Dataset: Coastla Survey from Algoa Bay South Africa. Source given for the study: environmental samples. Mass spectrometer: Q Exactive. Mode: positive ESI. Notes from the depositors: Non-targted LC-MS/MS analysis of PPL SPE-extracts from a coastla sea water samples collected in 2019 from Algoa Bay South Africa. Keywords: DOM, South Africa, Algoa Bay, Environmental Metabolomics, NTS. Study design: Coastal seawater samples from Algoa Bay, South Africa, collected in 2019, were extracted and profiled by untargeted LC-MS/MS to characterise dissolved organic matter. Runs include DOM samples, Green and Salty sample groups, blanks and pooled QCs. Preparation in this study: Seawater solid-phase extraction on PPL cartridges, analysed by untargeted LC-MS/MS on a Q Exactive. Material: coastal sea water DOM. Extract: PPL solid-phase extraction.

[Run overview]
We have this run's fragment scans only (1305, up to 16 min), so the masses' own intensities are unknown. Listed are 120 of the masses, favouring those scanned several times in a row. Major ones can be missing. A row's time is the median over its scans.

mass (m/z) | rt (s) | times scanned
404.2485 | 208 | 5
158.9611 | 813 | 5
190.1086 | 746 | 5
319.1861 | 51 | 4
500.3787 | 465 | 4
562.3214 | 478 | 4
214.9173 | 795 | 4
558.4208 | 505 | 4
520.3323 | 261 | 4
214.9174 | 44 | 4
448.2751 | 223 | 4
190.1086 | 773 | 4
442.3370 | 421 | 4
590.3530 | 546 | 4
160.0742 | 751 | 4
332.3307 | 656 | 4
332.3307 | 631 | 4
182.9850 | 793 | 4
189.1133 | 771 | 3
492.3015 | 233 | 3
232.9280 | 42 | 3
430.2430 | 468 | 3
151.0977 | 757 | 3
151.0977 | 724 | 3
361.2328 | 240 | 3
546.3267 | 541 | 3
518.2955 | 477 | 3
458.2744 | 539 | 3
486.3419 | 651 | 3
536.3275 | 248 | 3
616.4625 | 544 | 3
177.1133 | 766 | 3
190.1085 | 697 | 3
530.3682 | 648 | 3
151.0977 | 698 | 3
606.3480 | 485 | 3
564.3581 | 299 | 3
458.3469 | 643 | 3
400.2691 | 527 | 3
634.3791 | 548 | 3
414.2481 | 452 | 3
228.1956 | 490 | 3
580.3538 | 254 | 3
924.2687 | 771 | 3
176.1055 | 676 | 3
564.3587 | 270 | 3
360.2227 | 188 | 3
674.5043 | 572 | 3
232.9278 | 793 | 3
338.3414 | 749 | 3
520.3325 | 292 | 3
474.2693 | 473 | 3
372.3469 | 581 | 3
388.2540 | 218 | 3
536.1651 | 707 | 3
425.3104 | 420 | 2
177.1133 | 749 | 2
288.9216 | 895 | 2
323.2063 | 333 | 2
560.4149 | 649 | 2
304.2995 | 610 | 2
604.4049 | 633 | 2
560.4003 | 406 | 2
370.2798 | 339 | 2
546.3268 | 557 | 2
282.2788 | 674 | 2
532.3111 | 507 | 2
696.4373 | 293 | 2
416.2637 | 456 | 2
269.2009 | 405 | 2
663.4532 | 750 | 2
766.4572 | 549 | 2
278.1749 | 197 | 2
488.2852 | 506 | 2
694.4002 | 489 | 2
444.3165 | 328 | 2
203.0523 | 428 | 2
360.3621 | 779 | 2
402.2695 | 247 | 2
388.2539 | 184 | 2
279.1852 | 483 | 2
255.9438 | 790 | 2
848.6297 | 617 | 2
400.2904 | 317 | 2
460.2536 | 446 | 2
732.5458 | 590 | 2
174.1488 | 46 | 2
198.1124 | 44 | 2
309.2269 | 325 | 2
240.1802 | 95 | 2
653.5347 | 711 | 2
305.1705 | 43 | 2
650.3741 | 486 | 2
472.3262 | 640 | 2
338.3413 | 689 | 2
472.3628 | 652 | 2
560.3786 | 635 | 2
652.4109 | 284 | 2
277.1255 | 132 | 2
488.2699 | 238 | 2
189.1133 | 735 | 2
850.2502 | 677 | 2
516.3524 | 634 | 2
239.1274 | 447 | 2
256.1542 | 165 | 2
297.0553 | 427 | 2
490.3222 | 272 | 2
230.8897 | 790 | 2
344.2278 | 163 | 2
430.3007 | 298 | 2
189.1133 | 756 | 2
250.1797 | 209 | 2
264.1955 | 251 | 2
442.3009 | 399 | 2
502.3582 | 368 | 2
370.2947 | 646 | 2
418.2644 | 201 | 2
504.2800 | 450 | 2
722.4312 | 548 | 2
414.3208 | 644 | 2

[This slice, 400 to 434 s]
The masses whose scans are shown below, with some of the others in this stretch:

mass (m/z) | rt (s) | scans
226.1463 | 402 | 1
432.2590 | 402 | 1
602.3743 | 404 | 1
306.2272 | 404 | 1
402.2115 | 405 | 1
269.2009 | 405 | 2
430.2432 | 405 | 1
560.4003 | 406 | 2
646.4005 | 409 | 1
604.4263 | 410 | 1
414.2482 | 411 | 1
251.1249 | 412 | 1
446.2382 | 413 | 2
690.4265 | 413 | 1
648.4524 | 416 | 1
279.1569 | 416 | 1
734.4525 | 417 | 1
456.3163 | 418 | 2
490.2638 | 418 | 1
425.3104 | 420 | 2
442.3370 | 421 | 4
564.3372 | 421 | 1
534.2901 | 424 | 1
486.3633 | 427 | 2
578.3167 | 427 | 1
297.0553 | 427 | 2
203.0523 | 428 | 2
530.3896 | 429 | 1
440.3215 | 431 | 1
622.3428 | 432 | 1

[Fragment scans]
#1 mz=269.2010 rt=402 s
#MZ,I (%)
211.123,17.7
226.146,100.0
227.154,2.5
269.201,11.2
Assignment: C18H25N2+; most likely C18H24N2 as [M+H]+. No structure assigned.
Peak formulas, by exact mass:
  269.201 C18H25N2+ (precursor)
  226.146 C15H18N2+•
  211.123 C14H15N2+
Candidates for C18H24N2 [M+H]+, with the chance of each:
  4-N-phenyl-1-N,4-N-di(propan-2-yl)benzene-1,4-diamine, CC(C)Nc1ccc(N(c2ccccc2)C(C)C)cc1, p=0.22
  N-propan-2-yl-4-[4-(propan-2-ylamino)phenyl]aniline, CC(C)Nc1ccc(-c2ccc(NC(C)C)cc2)cc1, p=0.03
  other, p=0.75

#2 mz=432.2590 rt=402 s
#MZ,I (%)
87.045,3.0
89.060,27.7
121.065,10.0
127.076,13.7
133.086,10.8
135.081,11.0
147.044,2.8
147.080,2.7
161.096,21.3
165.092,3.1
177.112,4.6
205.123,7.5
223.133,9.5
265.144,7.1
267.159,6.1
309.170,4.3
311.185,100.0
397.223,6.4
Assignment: C21H38NO8+; most likely C21H34O8 as [M+NH4]+. No structure assigned.
Peak formulas, by exact mass:
  397.223 C21H33O7+
  311.185 C17H27O5+
  267.159 C15H23O4+
  223.133 C13H19O3+
  205.123 C13H17O2+
  177.112 C8H17O4+
  161.096 C11H13O+
  135.081 C9H11O+
  127.076 C7H11O2+
  121.065 C8H9O+
  89.060 C4H9O2+

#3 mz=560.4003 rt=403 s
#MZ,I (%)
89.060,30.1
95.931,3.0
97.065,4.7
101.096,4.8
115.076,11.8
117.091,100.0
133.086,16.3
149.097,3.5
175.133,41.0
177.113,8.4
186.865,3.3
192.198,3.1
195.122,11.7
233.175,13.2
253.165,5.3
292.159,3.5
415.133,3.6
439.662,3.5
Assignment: C26H58NO11+; most likely C26H54O11 as [M+NH4]+. No structure assigned.
Peak formulas, by exact mass:
  253.165 C11H25O6+
  233.175 C12H25O4+
  195.122 C8H19O5+
  177.113 C8H17O4+
  175.133 C9H19O3+
  117.091 C6H13O2+
  115.076 C6H11O2+
  101.096 C6H13O+
  97.065 C6H9O+
  89.060 C4H9O2+
Candidates for C26H54O11 [M+NH4]+, with the chance of each:
  CC(CO)OCC(C)OCC(C)OCC(C)OCC(C)OCC(C)OCCOCCOCCOCCO (in silico), p=0.18
  other, p=0.82

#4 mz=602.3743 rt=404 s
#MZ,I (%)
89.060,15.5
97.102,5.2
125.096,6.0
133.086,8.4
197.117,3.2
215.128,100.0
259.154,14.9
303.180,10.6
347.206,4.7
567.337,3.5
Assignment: C27H56NO13+; most likely C27H52O13 as [M+NH4]+. No structure assigned.
Peak formulas, by exact mass:
  303.180 C15H27O6+
  259.154 C13H23O5+
  215.128 C11H19O4+
  125.096 C8H13O+
  97.102 C7H13+
  89.060 C4H9O2+
Candidates for C27H52O13 [M+NH4]+, with the chance of each:
  O=C(O)CCCCCCCC(=O)OCCOCCOCCOCCOCCOCCOCCOCCOCCO (in silico), p=0.15
  O=C(CCCCCCCC(=O)OCCOCCOCCOCCOCCO)OCCOCCOCCOCCO (in silico), p=0.07
  other, p=0.78

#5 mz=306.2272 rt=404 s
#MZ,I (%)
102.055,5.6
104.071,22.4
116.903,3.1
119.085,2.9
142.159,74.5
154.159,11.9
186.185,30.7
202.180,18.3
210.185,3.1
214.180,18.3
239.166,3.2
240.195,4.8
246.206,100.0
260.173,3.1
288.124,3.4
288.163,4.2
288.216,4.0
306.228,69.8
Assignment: C15H32NO5+; most likely C15H31NO5 as [M+H]+. No structure assigned.
Peak formulas, by exact mass:
  306.228 C15H32NO5+ (precursor)
  246.206 C13H28NO3+
  214.180 C12H24NO2+
  202.180 C11H24NO2+
  186.185 C11H24NO+
  154.159 C10H20N+
  142.159 C9H20N+
  104.071 C4H10NO2+
  102.055 C4H8NO2+

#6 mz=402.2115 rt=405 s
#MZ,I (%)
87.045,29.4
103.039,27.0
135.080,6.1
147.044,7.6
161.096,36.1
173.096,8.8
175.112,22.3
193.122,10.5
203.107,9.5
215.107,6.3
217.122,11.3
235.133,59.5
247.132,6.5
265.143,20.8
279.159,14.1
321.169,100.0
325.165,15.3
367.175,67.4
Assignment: C19H32NO8+; most likely C19H28O8 as [M+NH4]+. No structure assigned.
Peak formulas, by exact mass:
  367.175 C19H27O7+
  325.165 C17H25O6+
  321.169 C18H25O5+
  279.159 C16H23O4+
  265.143 C15H21O4+
  235.133 C14H19O3+
  217.122 C14H17O2+
  215.107 C14H15O2+
  203.107 C13H15O2+
  193.122 C12H17O2+
  175.112 C12H15O+
  173.096 C12H13O+
  161.096 C11H13O+
  147.044 C9H7O2+
  135.080 C9H11O+
  103.039 C4H7O3+
  87.045 C4H7O2+

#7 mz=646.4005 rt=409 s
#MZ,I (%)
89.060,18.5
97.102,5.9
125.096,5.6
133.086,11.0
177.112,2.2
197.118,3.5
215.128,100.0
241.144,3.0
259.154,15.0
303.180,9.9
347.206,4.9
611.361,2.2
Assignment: C29H60NO14+; most likely C29H56O14 as [M+NH4]+. No structure assigned.
Peak formulas, by exact mass:
  347.206 C17H31O7+
  303.180 C15H27O6+
  259.154 C13H23O5+
  215.128 C11H19O4+
  125.096 C8H13O+
  97.102 C7H13+
  89.060 C4H9O2+
Candidates for C29H56O14 [M+NH4]+, with the chance of each:
  O=C(O)CCCCCCCC(=O)OCCOCCOCCOCCOCCOCCOCCOCCOCCOCCO (in silico), p=0.16
  other, p=0.84

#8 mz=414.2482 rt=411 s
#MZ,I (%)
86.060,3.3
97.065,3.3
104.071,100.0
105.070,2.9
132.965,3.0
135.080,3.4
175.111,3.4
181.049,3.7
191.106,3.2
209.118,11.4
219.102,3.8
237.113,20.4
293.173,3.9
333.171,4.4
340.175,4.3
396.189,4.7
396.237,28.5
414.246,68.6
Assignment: Formula candidates: C21H36NO7+ 0.90. The first would be C21H35NO7 as [M+H]+. Assuming C21H36NO7+: assigned product ions: 340.175 C17H26NO6+, 333.171 C19H25O5+, 237.113 C13H17O4+, 209.118 C12H17O3+, 104.071 C4H10NO2+. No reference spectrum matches.

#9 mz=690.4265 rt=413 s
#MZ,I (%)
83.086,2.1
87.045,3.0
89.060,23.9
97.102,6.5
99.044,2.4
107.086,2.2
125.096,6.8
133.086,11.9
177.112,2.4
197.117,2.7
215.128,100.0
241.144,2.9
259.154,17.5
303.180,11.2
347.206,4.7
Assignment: C31H64NO15+; most likely C31H60O15 as [M+NH4]+. No structure assigned.
Peak formulas, by exact mass:
  347.206 C17H31O7+
  259.154 C13H23O5+
  215.128 C11H19O4+
  125.096 C8H13O+
  97.102 C7H13+
  89.060 C4H9O2+
Candidates for C31H60O15 [M+NH4]+, with the chance of each:
  O=C(O)CCCCCCCC(=O)OCCOCCOCCOCCOCCOCCOCCOCCOCCOCCOCCO (in silico), p=0.20
  other, p=0.80

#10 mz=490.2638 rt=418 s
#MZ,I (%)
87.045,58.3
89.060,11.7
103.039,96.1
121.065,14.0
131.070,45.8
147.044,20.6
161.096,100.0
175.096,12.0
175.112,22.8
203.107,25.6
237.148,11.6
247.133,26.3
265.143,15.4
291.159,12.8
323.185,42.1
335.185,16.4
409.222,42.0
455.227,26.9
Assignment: C23H40NO10+; most likely C23H36O10 as [M+NH4]+. No structure assigned.
Peak formulas, by exact mass:
  455.227 C23H35O9+
  409.222 C22H33O7+
  323.185 C18H27O5+
  265.143 C15H21O4+
  247.133 C15H19O3+
  237.148 C14H21O3+
  203.107 C13H15O2+
  175.112 C12H15O+
  175.096 C8H15O4+
  161.096 C11H13O+
  147.044 C9H7O2+
  131.070 C6H11O3+
  121.065 C8H9O+
  103.039 C4H7O3+
  89.060 C4H9O2+
  87.045 C4H7O2+

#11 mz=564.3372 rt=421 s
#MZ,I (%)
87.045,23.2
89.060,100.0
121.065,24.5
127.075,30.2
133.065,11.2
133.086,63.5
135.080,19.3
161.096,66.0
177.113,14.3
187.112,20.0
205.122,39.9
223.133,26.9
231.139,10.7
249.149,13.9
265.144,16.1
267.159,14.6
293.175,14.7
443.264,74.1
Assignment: C27H50NO11+; most likely C27H46O11 as [M+NH4]+. No structure assigned.
Peak formulas, by exact mass:
  443.264 C23H39O8+
  293.175 C17H25O4+
  267.159 C15H23O4+
  265.144 C15H21O4+
  249.149 C15H21O3+
  231.139 C15H19O2+
  223.133 C13H19O3+
  205.122 C13H17O2+
  187.112 C13H15O+
  177.113 C8H17O4+
  161.096 C11H13O+
  135.080 C9H11O+
  133.065 C9H9O+
  127.075 C7H11O2+
  121.065 C8H9O+
  89.060 C4H9O2+
  87.045 C4H7O2+

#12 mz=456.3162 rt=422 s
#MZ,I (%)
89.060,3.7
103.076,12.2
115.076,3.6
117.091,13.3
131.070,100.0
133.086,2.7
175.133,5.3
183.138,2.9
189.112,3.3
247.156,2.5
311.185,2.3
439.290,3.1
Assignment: C21H46NO9+; most likely C21H42O9 as [M+NH4]+. No structure assigned.
Peak formulas, by exact mass:
  175.133 C9H19O3+
  131.070 C6H11O3+
  117.091 C6H13O2+
  103.076 C5H11O2+
Candidates for C21H42O9 [M+NH4]+, with the chance of each:
  CC(O)COC(C)COC(C)COC(C)COC(C)COC(C)COC(C)C(=O)O (in silico), p=0.19
  CC(O)COC(C)COC(C)COC(C)COC(C)COC(C)COCCC(=O)O, p=0.08
  other, p=0.73

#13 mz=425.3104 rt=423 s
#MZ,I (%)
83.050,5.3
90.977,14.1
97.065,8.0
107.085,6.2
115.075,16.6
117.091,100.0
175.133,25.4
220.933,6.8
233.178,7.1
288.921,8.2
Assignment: Tentatively PPG (7), CC(O)COC(C)COC(C)COC(C)COC(C)COC(C)COC(C)CO (C21H44O8, [M+H]+).
Peak formulas, by exact mass:
  175.133 C9H19O3+
  117.091 C6H13O2+
  115.075 C6H11O2+
  107.085 C8H11+
  97.065 C6H9O+
  83.050 C5H7O+
Candidates for C21H44O8 [M+H]+, with the chance of each:
  PPG (7), CC(O)COC(C)COC(C)COC(C)COC(C)COC(C)COC(C)CO, p=0.67
  CC(O)COCC(C)OCC(C)OCC(C)OCC(C)OCC(C)OCC(C)O, p=0.07
  OCCCOCCCOCCCOCCCOCCCOCCCOCCCO, p=0.06
  other, p=0.20

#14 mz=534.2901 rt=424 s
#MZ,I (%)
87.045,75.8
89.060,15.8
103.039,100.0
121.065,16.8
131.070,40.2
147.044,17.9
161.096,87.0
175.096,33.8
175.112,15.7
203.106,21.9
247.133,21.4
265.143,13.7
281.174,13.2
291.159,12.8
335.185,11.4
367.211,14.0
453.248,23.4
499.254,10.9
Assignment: C25H44NO11+; most likely C25H40O11 as [M+NH4]+. No structure assigned.
Peak formulas, by exact mass:
  499.254 C25H39O10+
  291.159 C17H23O4+
  265.143 C15H21O4+
  247.133 C15H19O3+
  203.106 C13H15O2+
  175.112 C12H15O+
  175.096 C8H15O4+
  161.096 C11H13O+
  147.044 C9H7O2+
  131.070 C6H11O3+
  121.065 C8H9O+
  103.039 C4H7O3+
  89.060 C4H9O2+
  87.045 C4H7O2+

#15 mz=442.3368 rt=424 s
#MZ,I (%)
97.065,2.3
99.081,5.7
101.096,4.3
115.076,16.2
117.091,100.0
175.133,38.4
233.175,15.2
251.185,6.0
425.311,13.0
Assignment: Comes out with scan 13, and together they fit one molecule, C21H44O8, as [M+H]+ there and [M+NH4]+ here. [M+NH4]+ of C21H44O8, probably PPG (7), CC(O)COC(C)COC(C)COC(C)COC(C)COC(C)COC(C)CO. Likely class: Organooxygen compounds.
Peak formulas, by exact mass:
  425.311 C21H45O8+
  251.185 C12H27O5+
  233.175 C12H25O4+
  175.133 C9H19O3+
  117.091 C6H13O2+
  115.076 C6H11O2+
  101.096 C6H13O+
  99.081 C6H11O+
Candidates for C21H44O8 [M+NH4]+, with the chance of each:
  PPG (7), CC(O)COC(C)COC(C)COC(C)COC(C)COC(C)COC(C)CO, p=0.76
  CC(O)COCC(C)OCC(C)OCC(C)OCC(C)OCC(C)OCC(C)O, p=0.04
  other, p=0.20

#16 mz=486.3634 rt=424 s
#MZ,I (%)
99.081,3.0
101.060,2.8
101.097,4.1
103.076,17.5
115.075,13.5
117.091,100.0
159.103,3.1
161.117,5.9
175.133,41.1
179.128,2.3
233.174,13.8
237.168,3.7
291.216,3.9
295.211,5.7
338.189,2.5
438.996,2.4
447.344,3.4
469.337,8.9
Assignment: C23H52NO9+; most likely C23H48O9 as [M+NH4]+. No structure assigned.
Peak formulas, by exact mass:
  233.174 C12H25O4+
  175.133 C9H19O3+
  161.117 C8H17O3+
  117.091 C6H13O2+
  115.075 C6H11O2+
  103.076 C5H11O2+
  101.097 C6H13O+
Candidates for C23H48O9 [M+NH4]+, with the chance of each:
  CC(O)COC(C)COC(C)COC(C)COC(C)COC(C)COC(C)COCCO (in silico), p=0.09
  CC(CO)OCC(C)OCC(C)OCC(C)OCC(C)OCC(C)OCC(C)OCCO (in silico), p=0.06
  other, p=0.85

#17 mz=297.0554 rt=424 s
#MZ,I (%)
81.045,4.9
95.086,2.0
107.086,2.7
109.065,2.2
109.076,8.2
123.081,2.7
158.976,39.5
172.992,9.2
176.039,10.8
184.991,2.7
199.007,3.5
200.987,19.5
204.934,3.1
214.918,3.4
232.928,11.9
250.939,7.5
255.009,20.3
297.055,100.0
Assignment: Level 3: C14H14Cl2N2O | [M+H]+ | imazalil or isomer | Clc1cc(Cl)ccc1C(Cn1ccnc1)OCC=C.
Peak formulas, by exact mass:
  297.055 C14H15Cl2N2O+ (precursor)
  255.009 C11H9Cl2N2O+
  200.987 C9H7Cl2O+
  176.039 C11H9Cl+•
  172.992 C8H7Cl2+
  158.976 C7H5Cl2+
  109.076 C6H9N2+
  81.045 C4H5N2+

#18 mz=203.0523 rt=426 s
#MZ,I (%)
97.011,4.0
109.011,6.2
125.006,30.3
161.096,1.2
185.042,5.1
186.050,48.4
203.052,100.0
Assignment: Tentatively Diphenylsulfoxide, [O-][S+](c1ccccc1)c1ccccc1 (C12H10OS, [M+H]+). Likely class: Benzene and substituted derivatives.
Peak formulas, by exact mass:
  203.052 C12H11OS+ (precursor)
  186.050 C12H10S+•
  185.042 C12H9S+
  125.006 C6H5OS+
  109.011 C6H5S+
  97.011 C5H5S+
Candidates for C12H10OS [M+H]+, with the chance of each:
  Diphenylsulfoxide, [O-][S+](c1ccccc1)c1ccccc1, p=0.66
  other, p=0.34

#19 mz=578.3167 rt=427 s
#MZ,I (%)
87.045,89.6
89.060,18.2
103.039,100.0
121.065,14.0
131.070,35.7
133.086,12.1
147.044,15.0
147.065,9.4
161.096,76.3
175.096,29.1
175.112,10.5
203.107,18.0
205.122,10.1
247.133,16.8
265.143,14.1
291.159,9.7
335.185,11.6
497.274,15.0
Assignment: C27H48NO12+; most likely C27H44O12 as [M+NH4]+. No structure assigned.
Peak formulas, by exact mass:
  497.274 C26H41O9+
  291.159 C17H23O4+
  265.143 C15H21O4+
  247.133 C15H19O3+
  205.122 C13H17O2+
  203.107 C13H15O2+
  175.112 C12H15O+
  175.096 C8H15O4+
  161.096 C11H13O+
  147.065 C6H11O4+
  147.044 C9H7O2+
  131.070 C6H11O3+
  121.065 C8H9O+
  103.039 C4H7O3+
  89.060 C4H9O2+
  87.045 C4H7O2+

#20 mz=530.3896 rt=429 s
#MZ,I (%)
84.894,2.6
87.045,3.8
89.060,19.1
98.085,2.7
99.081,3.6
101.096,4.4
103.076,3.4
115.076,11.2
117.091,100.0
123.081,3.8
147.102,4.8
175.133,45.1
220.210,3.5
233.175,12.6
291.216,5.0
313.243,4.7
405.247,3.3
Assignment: C25H56NO10+; most likely C25H52O10 as [M+NH4]+. No structure assigned.
Peak formulas, by exact mass:
  291.216 C15H31O5+
  233.175 C12H25O4+
  175.133 C9H19O3+
  147.102 C7H15O3+
  117.091 C6H13O2+
  115.076 C6H11O2+
  101.096 C6H13O+
  89.060 C4H9O2+
Candidates for C25H52O10 [M+NH4]+, with the chance of each:
  CC(CO)OCC(C)OCC(C)OCC(C)OCC(C)OCC(C)OCC(C)OCCOCCO (in silico), p=0.13
  COCC(O)COC(C)COC(C)COC(C)COC(C)COC(C)COC(C)COC(C)CO, p=0.09
  CCOCCOCC(O)COC(C)COC(C)COC(C)COC(C)COC(C)COC(C)CO, p=0.04
  other, p=0.74

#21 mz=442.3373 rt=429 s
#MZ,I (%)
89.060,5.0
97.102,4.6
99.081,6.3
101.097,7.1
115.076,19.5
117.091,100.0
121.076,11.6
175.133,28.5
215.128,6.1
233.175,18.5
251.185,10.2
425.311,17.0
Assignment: Comes out with scan 13, and together they fit one molecule, C21H44O8, as [M+H]+ there and [M+NH4]+ here. [M+NH4]+ of C21H44O8, probably PPG (7), CC(O)COC(C)COC(C)COC(C)COC(C)COC(C)COC(C)CO.
Peak formulas, by exact mass:
  425.311 C21H45O8+
  251.185 C12H27O5+
  233.175 C12H25O4+
  215.128 C11H19O4+
  175.133 C9H19O3+
  117.091 C6H13O2+
  115.076 C6H11O2+
  101.097 C6H13O+
  99.081 C6H11O+
  97.102 C7H13+
  89.060 C4H9O2+
Candidates for C21H44O8 [M+NH4]+, with the chance of each:
  PPG (7), CC(O)COC(C)COC(C)COC(C)COC(C)COC(C)COC(C)CO, p=0.75
  CC(O)COCC(C)OCC(C)OCC(C)OCC(C)OCC(C)OCC(C)O, p=0.04
  other, p=0.21

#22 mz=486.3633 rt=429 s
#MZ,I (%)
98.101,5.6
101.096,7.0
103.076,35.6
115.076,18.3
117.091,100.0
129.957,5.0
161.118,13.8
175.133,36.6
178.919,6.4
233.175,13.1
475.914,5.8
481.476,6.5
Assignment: C23H52NO9+; most likely C23H48O9 as [M+NH4]+. No structure assigned.
Peak formulas, by exact mass:
  233.175 C12H25O4+
  175.133 C9H19O3+
  161.118 C8H17O3+
  117.091 C6H13O2+
  115.076 C6H11O2+
  103.076 C5H11O2+
  101.096 C6H13O+
Candidates for C23H48O9 [M+NH4]+, with the chance of each:
  CC(O)COC(C)COC(C)COC(C)COC(C)COC(C)COC(C)COCCO (in silico), p=0.09
  CC(CO)OCC(C)OCC(C)OCC(C)OCC(C)OCC(C)OCC(C)OCCO (in silico), p=0.06
  other, p=0.85

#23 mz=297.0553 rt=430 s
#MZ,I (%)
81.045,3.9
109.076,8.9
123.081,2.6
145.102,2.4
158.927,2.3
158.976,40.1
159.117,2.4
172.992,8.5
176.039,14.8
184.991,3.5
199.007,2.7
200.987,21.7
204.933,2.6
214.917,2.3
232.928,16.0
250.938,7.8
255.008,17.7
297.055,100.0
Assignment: [M+H]+ of C14H14Cl2N2O: imazalil, C=CCOC(Cn1ccnc1)c1ccc(Cl)cc1Cl, or an isomer much like it. Likely class: Benzene and substituted derivatives.
Peak formulas, by exact mass:
  297.055 C14H15Cl2N2O+ (precursor)
  255.008 C11H9Cl2N2O+
  200.987 C9H7Cl2O+
  184.991 C9H7Cl2+
  176.039 C11H9Cl+•
  172.992 C8H7Cl2+
  159.117 C12H15+
  158.976 C7H5Cl2+
  145.102 C11H13+
  123.081 C8H11O+
  109.076 C6H9N2+
  81.045 C4H5N2+
Candidates for C14H14Cl2N2O [M+H]+, with the chance of each:
  imazalil, C=CCOC(Cn1ccnc1)c1ccc(Cl)cc1Cl, p=0.45
  other, p=0.55

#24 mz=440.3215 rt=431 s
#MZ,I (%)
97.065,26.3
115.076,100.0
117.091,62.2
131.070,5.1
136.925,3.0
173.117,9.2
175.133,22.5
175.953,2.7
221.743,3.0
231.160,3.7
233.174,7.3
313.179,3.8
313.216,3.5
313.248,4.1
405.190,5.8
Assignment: C21H46NO8+; most likely C21H42O8 as [M+NH4]+. No structure assigned. Likely class: Organooxygen compounds.
Peak formulas, by exact mass:
  233.174 C12H25O4+
  175.133 C9H19O3+
  173.117 C9H17O3+
  131.070 C6H11O3+
  117.091 C6H13O2+
  115.076 C6H11O2+
  97.065 C6H9O+
Candidates for C21H42O8 [M+NH4]+, with the chance of each:
  CC(O)COC(C)COC(C)COC(C)COC(C)COC(C)COCC1CO1 (in silico), p=0.13
  other, p=0.87

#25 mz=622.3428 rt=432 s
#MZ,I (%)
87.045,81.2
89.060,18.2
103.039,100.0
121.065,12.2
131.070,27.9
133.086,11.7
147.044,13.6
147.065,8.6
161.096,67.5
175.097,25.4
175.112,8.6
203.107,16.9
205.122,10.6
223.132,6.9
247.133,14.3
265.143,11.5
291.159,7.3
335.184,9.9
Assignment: C29H52NO13+; most likely C29H48O13 as [M+NH4]+. No structure assigned.
Peak formulas, by exact mass:
  247.133 C15H19O3+
  205.122 C13H17O2+
  203.107 C13H15O2+
  175.112 C12H15O+
  175.097 C8H15O4+
  161.096 C11H13O+
  147.065 C6H11O4+
  147.044 C9H7O2+
  131.070 C6H11O3+
  121.065 C8H9O+
  103.039 C4H7O3+
  89.060 C4H9O2+
  87.045 C4H7O2+

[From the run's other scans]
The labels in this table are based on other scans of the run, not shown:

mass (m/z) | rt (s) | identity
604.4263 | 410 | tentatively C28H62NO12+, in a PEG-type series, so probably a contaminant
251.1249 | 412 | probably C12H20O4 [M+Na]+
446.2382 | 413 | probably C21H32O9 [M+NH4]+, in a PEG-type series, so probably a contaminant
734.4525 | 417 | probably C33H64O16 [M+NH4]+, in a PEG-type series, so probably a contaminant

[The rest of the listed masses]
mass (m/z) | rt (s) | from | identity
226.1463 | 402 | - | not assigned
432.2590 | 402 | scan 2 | probably C21H34O8 [M+NH4]+
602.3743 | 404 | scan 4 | probably C27H52O13 [M+NH4]+, in a PEG-type series, so probably a contaminant
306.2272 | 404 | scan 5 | probably C15H31NO5 [M+H]+
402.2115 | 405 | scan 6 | probably C19H28O8 [M+NH4]+, in a PEG-type series, so probably a contaminant
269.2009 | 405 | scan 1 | probably C18H24N2 [M+H]+
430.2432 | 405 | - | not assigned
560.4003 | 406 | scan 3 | probably C26H54O11 [M+NH4]+, in a PEG-type series, so probably a contaminant
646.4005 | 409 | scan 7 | probably C29H56O14 [M+NH4]+, in a PEG-type series, so probably a contaminant
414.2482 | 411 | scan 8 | not assigned
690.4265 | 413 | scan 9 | probably C31H60O15 [M+NH4]+, in a PEG-type series, so probably a contaminant
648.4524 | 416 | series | probably a PEG-type polymer or detergent, one of a series with steps of C2H4O
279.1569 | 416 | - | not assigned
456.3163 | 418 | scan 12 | probably C21H42O9 [M+NH4]+
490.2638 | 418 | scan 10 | probably C23H36O10 [M+NH4]+, in a PEG-type series, so probably a contaminant
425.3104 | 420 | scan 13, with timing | probably [M+H]+ of the molecule that gives 442.3370 (likely PPG (7)), usually a lab contaminant
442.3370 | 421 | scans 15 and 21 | likely PPG (7), C21H44O8 [M+NH4]+, usually a lab contaminant
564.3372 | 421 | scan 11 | probably C27H46O11 [M+NH4]+
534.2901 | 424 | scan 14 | probably C25H40O11 [M+NH4]+, in a PEG-type series, so probably a contaminant
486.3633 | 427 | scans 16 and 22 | probably C23H48O9 [M+NH4]+, in a PEG-type series, so probably a contaminant
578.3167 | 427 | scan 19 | probably C27H44O12 [M+NH4]+, in a PEG-type series, so probably a contaminant
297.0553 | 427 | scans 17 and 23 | imazalil or an isomer, C14H14Cl2N2O [M+H]+
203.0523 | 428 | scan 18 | tentatively Diphenylsulfoxide, C12H10OS [M+H]+, usually a lab contaminant
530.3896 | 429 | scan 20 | probably C25H52O10 [M+NH4]+, in a PEG-type series, so probably a contaminant
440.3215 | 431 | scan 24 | probably C21H42O8 [M+NH4]+
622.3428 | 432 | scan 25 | probably C29H48O13 [M+NH4]+, in a PEG-type series, so probably a contaminant

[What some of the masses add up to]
- At 421 s, 2 masses probably come from one molecule, likely PPG (7) (C21H44O8), usually a lab contaminant: 442.3370 [M+NH4]+ and 425.3104 [M+H]+.